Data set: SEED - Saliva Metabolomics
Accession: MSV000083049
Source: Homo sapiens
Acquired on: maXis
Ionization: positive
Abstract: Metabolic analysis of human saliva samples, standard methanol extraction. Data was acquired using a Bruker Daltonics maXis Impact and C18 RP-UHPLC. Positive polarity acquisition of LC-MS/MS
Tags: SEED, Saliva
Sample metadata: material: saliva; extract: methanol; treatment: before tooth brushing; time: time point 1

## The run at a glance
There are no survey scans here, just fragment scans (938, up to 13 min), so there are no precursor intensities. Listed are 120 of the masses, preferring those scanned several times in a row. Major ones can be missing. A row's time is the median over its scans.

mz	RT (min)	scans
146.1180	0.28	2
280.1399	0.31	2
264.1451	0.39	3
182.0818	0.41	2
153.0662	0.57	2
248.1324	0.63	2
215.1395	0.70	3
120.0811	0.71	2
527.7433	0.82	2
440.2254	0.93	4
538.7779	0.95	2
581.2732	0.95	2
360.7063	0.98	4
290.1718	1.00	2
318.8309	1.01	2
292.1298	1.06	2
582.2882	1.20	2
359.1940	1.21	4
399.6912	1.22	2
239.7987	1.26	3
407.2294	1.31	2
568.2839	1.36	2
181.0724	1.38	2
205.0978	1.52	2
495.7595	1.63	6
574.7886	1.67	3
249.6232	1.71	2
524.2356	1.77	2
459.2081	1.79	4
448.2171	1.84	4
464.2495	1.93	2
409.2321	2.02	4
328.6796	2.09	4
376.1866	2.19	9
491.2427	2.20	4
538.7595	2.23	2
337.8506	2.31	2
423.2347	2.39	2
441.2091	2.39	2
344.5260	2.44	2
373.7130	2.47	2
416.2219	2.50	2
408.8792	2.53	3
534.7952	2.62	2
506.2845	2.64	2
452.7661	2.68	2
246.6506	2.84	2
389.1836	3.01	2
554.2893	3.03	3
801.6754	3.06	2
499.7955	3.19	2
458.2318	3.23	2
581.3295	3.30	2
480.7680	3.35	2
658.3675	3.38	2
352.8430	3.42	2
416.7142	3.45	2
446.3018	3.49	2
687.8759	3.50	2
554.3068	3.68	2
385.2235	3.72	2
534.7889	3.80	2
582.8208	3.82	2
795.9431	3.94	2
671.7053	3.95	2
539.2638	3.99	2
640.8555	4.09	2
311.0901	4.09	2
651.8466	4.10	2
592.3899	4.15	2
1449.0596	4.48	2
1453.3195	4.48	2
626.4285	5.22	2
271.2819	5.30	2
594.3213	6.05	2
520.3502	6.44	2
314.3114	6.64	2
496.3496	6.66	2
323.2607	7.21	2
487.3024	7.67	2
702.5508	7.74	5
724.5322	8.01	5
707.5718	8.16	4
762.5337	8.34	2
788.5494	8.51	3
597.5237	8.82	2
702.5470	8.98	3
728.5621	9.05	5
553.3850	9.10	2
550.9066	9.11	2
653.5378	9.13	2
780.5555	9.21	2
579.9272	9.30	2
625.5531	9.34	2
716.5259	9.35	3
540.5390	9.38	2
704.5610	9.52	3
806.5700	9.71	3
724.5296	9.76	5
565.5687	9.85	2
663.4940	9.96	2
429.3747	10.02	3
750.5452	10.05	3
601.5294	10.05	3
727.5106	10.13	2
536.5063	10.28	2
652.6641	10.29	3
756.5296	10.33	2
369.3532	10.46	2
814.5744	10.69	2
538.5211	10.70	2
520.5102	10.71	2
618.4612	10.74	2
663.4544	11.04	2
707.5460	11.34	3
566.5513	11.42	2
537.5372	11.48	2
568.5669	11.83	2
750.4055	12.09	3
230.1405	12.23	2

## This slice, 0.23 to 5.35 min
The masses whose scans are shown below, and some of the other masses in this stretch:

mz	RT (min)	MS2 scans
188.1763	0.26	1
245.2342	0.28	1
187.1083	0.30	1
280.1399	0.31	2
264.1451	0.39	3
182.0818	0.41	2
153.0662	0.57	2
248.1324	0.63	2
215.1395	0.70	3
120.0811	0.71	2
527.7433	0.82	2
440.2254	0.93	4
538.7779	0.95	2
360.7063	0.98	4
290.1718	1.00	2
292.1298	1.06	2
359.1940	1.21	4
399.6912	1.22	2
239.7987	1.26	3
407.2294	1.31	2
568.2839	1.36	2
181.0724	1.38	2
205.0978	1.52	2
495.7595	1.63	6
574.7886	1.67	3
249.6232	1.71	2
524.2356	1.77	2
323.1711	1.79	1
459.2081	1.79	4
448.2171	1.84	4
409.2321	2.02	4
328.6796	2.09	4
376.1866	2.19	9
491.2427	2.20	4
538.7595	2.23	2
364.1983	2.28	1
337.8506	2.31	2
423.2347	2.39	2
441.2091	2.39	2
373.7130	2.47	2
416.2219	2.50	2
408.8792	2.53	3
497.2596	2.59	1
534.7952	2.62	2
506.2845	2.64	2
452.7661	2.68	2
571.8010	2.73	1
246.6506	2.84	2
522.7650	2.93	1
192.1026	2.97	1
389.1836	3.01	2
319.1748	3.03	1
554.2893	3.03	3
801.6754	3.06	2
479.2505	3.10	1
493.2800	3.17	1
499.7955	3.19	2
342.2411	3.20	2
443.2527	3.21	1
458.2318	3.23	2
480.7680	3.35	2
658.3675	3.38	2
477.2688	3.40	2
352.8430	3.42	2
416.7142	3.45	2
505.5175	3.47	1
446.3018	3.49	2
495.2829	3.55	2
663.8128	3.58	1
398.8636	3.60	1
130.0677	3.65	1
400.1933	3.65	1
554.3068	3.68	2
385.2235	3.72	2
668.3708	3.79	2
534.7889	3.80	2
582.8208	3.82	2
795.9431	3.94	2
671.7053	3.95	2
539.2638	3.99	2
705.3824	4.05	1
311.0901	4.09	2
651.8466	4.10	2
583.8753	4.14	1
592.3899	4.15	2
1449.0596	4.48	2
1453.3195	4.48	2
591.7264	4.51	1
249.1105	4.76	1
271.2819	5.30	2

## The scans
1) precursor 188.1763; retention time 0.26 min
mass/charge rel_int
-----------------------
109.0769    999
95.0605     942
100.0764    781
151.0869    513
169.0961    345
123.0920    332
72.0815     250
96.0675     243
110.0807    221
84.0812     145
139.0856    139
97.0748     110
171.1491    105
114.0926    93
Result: Ion C9H22N3O+, likely [M+H]+ of C9H21N3O; structure open.

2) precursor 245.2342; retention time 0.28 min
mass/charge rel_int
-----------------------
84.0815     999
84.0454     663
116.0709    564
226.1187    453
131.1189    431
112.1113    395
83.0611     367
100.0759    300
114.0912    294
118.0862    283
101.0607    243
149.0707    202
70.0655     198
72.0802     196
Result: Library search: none. Formula: undetermined. Small ions: 131.1189 C6H15N2O+, 100.0759 C5H10NO+, 84.0815 C5H10N+, 70.0655 C4H8N+. Commonly read as 84.0815 (lysine or pipecolate immonium), 70.0655 (proline immonium), though other structures fit.

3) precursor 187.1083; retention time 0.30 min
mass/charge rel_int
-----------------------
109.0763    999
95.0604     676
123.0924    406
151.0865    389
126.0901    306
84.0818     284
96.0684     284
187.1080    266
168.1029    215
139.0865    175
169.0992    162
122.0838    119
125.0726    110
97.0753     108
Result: Ion C8H15N2O3+, likely [M+H]+ of C8H14N2O3; structure open. (p = 0.82). Likely class: Azoles.
Fragment ions: 187.1080 C8H15N2O3+ (precursor); 151.0865 C8H11N2O+ loss of 2 H2O; 139.0865 C7H11N2O+ loss of CH4O2; 123.0924 C7H11N2+ loss of CH2O2 + H2O; 122.0838 C7H10N2+•; 109.0763 C6H9N2+ loss of C2H6O3; 95.0604 C5H7N2+ loss of C3H8O3; 84.0818 C5H10N+

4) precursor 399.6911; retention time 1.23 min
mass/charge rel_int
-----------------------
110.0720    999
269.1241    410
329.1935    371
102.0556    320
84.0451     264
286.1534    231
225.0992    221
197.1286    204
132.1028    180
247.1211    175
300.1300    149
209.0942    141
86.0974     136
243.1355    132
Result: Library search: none. Formula: undetermined. Small ions: 132.1028 C6H14NO2+, 102.0556 C4H8NO2+, 86.0974 C5H12N+, 84.0451 C4H6NO+. Commonly read as 84.0451 (glutamate or glutamine fragment), though other structures fit.

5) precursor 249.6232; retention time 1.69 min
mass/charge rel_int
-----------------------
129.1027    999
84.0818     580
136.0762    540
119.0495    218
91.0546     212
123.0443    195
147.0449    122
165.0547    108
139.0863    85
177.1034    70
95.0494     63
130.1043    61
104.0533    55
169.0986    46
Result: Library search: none. Formula: undetermined.

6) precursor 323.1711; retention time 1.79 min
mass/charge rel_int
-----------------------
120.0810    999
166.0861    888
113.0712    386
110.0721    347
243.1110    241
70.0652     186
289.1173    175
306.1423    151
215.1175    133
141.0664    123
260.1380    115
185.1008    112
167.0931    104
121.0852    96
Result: Ion C15H23N4O4+, likely [M+H]+ of C15H22N4O4; structure open. (p = 0.87).
Fragment ions: 167.0931 C7H11N4O+; 166.0861 C9H12NO2+; 141.0664 C6H9N2O2+; 120.0810 C8H10N+; 113.0712 C5H9N2O+; 110.0721 C5H8N3+; 70.0652 C4H8N+
Candidates for C15H22N4O4 [M+H]+, with the chance of each: NC(=O)NCCCC(N)C(=O)NC(Cc1ccccc1)C(=O)O (in silico) 21%; other 79%

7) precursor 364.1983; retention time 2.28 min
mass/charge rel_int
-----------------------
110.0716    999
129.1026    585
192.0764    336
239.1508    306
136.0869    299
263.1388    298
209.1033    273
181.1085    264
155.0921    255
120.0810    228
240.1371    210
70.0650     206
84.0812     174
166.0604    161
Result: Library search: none. Formula: undetermined. Small ions: 136.0869 C7H10N3+, 129.1026 C6H13N2O+, 120.0810 C8H10N+, 110.0716 C5H8N3+, 84.0812 C5H10N+, 70.0650 C4H8N+. Commonly read as 120.0810 (phenylalanine immonium), 110.0716 (histidine immonium), 84.0812 (lysine or pipecolate immonium), though other structures fit.

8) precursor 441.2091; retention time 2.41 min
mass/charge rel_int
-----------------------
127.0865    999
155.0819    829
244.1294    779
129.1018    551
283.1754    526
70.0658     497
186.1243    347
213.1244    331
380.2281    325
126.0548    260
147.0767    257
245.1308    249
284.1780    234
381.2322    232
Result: Ion C18H29N6O7+, likely [M+H]+ of C18H28N6O7; structure open. (p = 0.92).
Fragment ions: 244.1294 C10H18N3O4+; 213.1244 C10H17N2O3+; 186.1243 C8H16N3O2+; 155.0819 C7H11N2O2+; 147.0767 C5H11N2O3+; 129.1018 C6H13N2O+; 127.0865 C6H11N2O+; 126.0548 C6H8NO2+; 70.0658 C4H8N+
Candidates for C18H28N6O7 [M+H]+, with the chance of each: NC(=O)CCC(NC(=O)C1CCCN1C(=O)C1CCCN1C(=O)CNC(N)=O)C(=O)O (in silico) 17%; other 83%

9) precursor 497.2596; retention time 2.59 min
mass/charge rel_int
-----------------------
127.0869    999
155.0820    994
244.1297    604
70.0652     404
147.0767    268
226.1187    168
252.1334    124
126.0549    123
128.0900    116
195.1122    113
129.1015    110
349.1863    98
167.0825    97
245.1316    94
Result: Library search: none. Formula: undetermined. Small ions: 167.0825 C8H11N2O2+, 155.0820 C7H11N2O2+, 147.0767 C5H11N2O3+, 127.0869 C6H11N2O+, 70.0652 C4H8N+. Commonly read as 70.0652 (proline immonium), though other structures fit.

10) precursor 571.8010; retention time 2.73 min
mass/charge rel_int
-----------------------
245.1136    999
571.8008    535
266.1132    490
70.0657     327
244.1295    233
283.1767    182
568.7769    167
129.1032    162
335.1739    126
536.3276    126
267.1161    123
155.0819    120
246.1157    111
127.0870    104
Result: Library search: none. Formula: undetermined. Small ions: 155.0819 C7H11N2O2+, 129.1032 C6H13N2O+, 127.0870 C6H11N2O+, 70.0657 C4H8N+. Commonly read as 70.0657 (proline immonium), though other structures fit.

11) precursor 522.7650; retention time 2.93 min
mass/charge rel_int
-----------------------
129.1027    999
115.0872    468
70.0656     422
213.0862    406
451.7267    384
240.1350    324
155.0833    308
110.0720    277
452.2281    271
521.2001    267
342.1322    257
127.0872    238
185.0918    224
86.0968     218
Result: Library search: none. Formula: undetermined. Small ions: 129.1027 C6H13N2O+, 127.0872 C6H11N2O+, 115.0872 C5H11N2O+, 86.0968 C5H12N+, 70.0656 C4H8N+. Commonly read as 86.0968 (leucine or isoleucine immonium), 70.0656 (proline immonium), though other structures fit.

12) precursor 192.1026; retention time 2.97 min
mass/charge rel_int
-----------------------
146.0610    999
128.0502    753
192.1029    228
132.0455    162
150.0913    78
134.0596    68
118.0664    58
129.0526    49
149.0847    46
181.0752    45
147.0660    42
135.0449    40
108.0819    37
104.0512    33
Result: Ion formula C11H14NO2+; adduct and structure open. (p = 0.99).
Fragment ions: 192.1029 C11H14NO2+ (precursor); 150.0913 C9H12NO+ loss of C2H2O; 146.0610 C9H8NO+ loss of C2H6O; 134.0596 C8H8NO+ loss of C3H6O; 132.0455 C8H6NO+ loss of C3H8O; 128.0502 C9H6N+; 118.0664 C8H8N+ loss of C3H6O2

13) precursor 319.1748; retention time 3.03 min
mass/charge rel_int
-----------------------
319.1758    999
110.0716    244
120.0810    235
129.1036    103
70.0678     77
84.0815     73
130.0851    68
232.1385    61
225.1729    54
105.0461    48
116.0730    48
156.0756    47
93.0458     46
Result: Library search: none. Formula: undetermined. Small ions: 120.0810 C8H10N+, 110.0716 C5H8N3+, 93.0458 C5H5N2+, 84.0815 C5H10N+. Commonly read as 120.0810 (phenylalanine immonium), 110.0716 (histidine immonium), 84.0815 (lysine or pipecolate immonium), though other structures fit.

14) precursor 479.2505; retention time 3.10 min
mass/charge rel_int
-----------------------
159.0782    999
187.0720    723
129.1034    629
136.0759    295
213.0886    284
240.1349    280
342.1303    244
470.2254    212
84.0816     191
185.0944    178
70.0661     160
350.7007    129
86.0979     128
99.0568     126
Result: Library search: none. Formula: undetermined. Small ions: 129.1034 C6H13N2O+, 84.0816 C5H10N+, 70.0661 C4H8N+. Commonly read as 84.0816 (lysine or pipecolate immonium), 70.0661 (proline immonium), though other structures fit.

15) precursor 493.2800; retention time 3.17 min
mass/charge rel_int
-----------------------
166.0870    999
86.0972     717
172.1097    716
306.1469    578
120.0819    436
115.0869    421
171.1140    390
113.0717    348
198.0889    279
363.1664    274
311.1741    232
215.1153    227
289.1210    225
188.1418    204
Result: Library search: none. Formula: undetermined. Small ions: 120.0819 C8H10N+, 115.0869 C5H11N2O+, 113.0717 C5H9N2O+, 86.0972 C5H12N+. Commonly read as 120.0819 (phenylalanine immonium), 86.0972 (leucine or isoleucine immonium), though other structures fit.

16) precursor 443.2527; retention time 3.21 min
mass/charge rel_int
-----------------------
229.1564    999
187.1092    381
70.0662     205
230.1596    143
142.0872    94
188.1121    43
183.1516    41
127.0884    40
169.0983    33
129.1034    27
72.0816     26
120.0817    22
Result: Ion C20H35N4O7+, likely [M+H]+ of C20H34N4O7; structure open. (p = 0.98).
Fragment ions: 229.1564 C11H21N2O3+; 187.1092 C8H15N2O3+; 142.0872 C7H12NO2+; 70.0662 C4H8N+
Candidates for C20H34N4O7 [M+H]+, with the chance of each: CC(C)CC(NC(=O)C1CCCN1C(=O)C(NC(=O)C(N)CC(=O)O)C(C)C)C(=O)O (in silico) 7%; CCC(C)C(NC(=O)C1CCCN1C(=O)C(NC(=O)C(N)CC(=O)O)C(C)C)C(=O)O (in silico) 4%; other 89%

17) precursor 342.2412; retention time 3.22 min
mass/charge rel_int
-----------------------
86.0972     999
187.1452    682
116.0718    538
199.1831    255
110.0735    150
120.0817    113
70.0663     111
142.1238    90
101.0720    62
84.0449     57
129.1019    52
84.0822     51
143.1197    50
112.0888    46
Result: Ion C17H32N3O4+, likely [M+H]+ of C17H31N3O4; structure open. (p = 0.91).
Fragment ions: 187.1452 C9H19N2O2+; 142.1238 C8H16NO+; 129.1019 C6H13N2O+; 120.0817 C8H10N+; 116.0718 C5H10NO2+; 101.0720 C4H9N2O+; 86.0972 C5H12N+; 84.0449 C4H6NO+; 70.0663 C4H8N+

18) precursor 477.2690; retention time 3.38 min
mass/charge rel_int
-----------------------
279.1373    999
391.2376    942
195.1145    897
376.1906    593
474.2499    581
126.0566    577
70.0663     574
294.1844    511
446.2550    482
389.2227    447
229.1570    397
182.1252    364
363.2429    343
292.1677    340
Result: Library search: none. Formula: undetermined.

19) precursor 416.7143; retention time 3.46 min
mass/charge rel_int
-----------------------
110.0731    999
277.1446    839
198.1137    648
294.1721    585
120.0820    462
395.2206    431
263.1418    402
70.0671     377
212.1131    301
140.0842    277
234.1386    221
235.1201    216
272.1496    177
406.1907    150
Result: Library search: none. Formula: undetermined.

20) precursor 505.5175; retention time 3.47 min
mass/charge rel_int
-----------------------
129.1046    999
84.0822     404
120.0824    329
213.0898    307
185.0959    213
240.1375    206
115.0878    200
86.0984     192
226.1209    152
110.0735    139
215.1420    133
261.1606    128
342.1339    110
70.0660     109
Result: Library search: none. Formula: undetermined. Small ions: 70.0660 C4H8N+.

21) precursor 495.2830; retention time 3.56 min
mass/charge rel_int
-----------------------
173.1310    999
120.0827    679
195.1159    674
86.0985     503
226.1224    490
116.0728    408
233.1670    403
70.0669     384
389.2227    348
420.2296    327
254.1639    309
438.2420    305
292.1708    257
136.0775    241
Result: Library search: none. Formula: undetermined.

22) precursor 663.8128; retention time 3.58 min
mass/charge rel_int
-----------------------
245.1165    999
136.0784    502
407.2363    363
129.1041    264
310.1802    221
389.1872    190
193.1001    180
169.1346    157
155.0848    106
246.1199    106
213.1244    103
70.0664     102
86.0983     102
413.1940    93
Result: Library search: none. Formula: undetermined. Small ions: 169.1346 C9H17N2O+.

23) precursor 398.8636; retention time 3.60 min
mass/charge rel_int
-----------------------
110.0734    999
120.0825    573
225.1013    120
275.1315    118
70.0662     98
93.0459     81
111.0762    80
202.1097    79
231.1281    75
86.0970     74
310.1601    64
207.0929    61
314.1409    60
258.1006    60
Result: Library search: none. Formula: undetermined. Small ions: 86.0970 C5H12N+.

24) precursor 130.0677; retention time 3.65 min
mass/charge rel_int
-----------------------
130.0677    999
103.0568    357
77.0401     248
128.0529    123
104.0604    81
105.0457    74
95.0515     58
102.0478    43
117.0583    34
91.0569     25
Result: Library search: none. Formula: undetermined. Neutral losses: HCN to 103.0568.

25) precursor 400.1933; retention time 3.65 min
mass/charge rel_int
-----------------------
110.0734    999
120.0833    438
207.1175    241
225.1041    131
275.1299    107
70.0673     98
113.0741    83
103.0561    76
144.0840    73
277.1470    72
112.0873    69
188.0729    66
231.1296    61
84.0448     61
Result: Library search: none. Formula: undetermined. Small ions: 112.0873 C5H10N3+, 84.0448 C4H6NO+.

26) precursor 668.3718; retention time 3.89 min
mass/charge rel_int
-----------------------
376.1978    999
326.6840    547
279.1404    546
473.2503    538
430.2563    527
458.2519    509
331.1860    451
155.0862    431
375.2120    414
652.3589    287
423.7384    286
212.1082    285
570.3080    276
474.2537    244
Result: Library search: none. Formula: undetermined. Small ions: 155.0862 C12H11+.

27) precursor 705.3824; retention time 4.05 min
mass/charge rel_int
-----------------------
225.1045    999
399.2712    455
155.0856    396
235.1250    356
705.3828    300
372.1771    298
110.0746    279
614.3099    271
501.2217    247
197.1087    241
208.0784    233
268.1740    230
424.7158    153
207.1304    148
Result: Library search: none. Formula: undetermined. Small ions: 155.0856 C12H11+.

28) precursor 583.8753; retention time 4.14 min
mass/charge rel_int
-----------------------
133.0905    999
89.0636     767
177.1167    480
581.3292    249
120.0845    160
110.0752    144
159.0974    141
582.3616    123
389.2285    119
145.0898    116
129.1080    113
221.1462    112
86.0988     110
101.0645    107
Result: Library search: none. Formula: undetermined.

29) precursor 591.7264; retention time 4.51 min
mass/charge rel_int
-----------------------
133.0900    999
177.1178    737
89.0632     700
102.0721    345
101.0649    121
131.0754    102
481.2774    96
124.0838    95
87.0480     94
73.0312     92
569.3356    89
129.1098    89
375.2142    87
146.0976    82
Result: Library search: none. Formula: undetermined. Small ions: 146.0976 C10H12N+.

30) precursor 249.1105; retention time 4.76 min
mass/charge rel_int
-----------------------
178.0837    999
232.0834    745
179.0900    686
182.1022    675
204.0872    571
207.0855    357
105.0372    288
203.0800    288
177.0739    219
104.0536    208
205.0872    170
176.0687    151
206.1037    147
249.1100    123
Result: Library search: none. Formula: undetermined. Neutral losses: NH3 to 232.0834, HNCO to 206.1037.

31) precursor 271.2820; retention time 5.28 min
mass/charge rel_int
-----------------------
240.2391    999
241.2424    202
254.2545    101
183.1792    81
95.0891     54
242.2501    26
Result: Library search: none. Formula: undetermined. Neutral losses: NH3 to 254.2545, CH5N to 240.2391.

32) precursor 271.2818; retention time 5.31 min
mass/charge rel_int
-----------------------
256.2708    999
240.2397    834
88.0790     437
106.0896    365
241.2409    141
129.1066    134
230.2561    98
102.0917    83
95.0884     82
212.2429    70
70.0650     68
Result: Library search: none. Formula: undetermined. Neutral losses: CH5N to 240.2397. Small ions: 70.0650 C4H8N+.

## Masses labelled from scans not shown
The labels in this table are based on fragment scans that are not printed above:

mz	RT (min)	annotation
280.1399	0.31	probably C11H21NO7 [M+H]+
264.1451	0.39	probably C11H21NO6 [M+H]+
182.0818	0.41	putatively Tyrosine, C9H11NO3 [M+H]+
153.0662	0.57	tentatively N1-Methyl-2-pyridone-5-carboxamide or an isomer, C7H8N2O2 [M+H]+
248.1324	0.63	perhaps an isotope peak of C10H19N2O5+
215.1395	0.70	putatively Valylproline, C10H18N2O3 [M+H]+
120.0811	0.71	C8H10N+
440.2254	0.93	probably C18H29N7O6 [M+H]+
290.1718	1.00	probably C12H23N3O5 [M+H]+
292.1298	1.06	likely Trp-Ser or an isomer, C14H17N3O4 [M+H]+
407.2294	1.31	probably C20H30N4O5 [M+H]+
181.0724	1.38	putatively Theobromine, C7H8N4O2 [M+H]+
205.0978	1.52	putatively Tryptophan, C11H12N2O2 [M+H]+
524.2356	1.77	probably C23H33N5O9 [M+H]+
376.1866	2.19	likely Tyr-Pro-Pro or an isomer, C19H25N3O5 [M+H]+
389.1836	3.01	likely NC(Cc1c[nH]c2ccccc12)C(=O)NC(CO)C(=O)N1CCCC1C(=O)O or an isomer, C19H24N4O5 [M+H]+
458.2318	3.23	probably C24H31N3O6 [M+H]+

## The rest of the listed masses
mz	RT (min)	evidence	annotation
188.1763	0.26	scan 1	probably C9H21N3O [M+H]+
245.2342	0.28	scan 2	unknown
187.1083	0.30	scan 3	probably C8H14N2O3 [M+H]+
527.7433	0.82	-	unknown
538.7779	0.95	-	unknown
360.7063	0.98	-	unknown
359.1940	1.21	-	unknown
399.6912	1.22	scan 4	unknown
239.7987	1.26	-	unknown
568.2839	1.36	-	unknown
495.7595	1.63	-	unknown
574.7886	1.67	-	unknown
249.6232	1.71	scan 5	unknown
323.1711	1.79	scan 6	probably C15H22N4O4 [M+H]+
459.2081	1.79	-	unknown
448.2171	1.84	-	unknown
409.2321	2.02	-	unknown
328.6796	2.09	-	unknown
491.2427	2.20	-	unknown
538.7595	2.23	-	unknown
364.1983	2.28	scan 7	unknown
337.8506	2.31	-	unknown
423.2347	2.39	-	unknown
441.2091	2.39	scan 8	probably C18H28N6O7 [M+H]+
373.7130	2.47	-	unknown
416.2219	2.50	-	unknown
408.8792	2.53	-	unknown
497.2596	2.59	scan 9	unknown
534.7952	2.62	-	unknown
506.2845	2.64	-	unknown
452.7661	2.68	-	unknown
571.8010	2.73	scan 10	unknown
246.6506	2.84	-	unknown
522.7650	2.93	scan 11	unknown
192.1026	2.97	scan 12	C11H14NO2+
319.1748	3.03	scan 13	unknown
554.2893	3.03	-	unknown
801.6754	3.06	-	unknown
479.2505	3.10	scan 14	unknown
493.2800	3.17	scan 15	unknown
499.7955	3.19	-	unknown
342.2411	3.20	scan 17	probably C17H31N3O4 [M+H]+
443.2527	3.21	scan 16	probably C20H34N4O7 [M+H]+
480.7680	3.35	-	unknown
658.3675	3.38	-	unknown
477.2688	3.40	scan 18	unknown
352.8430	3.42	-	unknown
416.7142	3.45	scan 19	unknown
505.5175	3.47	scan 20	unknown
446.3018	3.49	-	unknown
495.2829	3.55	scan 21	unknown
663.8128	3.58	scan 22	unknown
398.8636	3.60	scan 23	unknown
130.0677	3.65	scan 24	unknown
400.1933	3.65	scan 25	unknown
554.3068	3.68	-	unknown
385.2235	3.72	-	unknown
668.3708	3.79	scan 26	unknown
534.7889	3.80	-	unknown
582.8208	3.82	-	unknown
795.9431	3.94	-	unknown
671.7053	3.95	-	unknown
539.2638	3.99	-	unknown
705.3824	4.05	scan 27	unknown
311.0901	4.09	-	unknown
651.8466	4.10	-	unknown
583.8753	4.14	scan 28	unknown
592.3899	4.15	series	probably a PEG-type polymer or detergent, one of a series 44.026 Da apart in neutral mass
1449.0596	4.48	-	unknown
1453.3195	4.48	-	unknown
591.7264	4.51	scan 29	unknown
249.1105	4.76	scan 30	unknown
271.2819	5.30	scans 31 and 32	unknown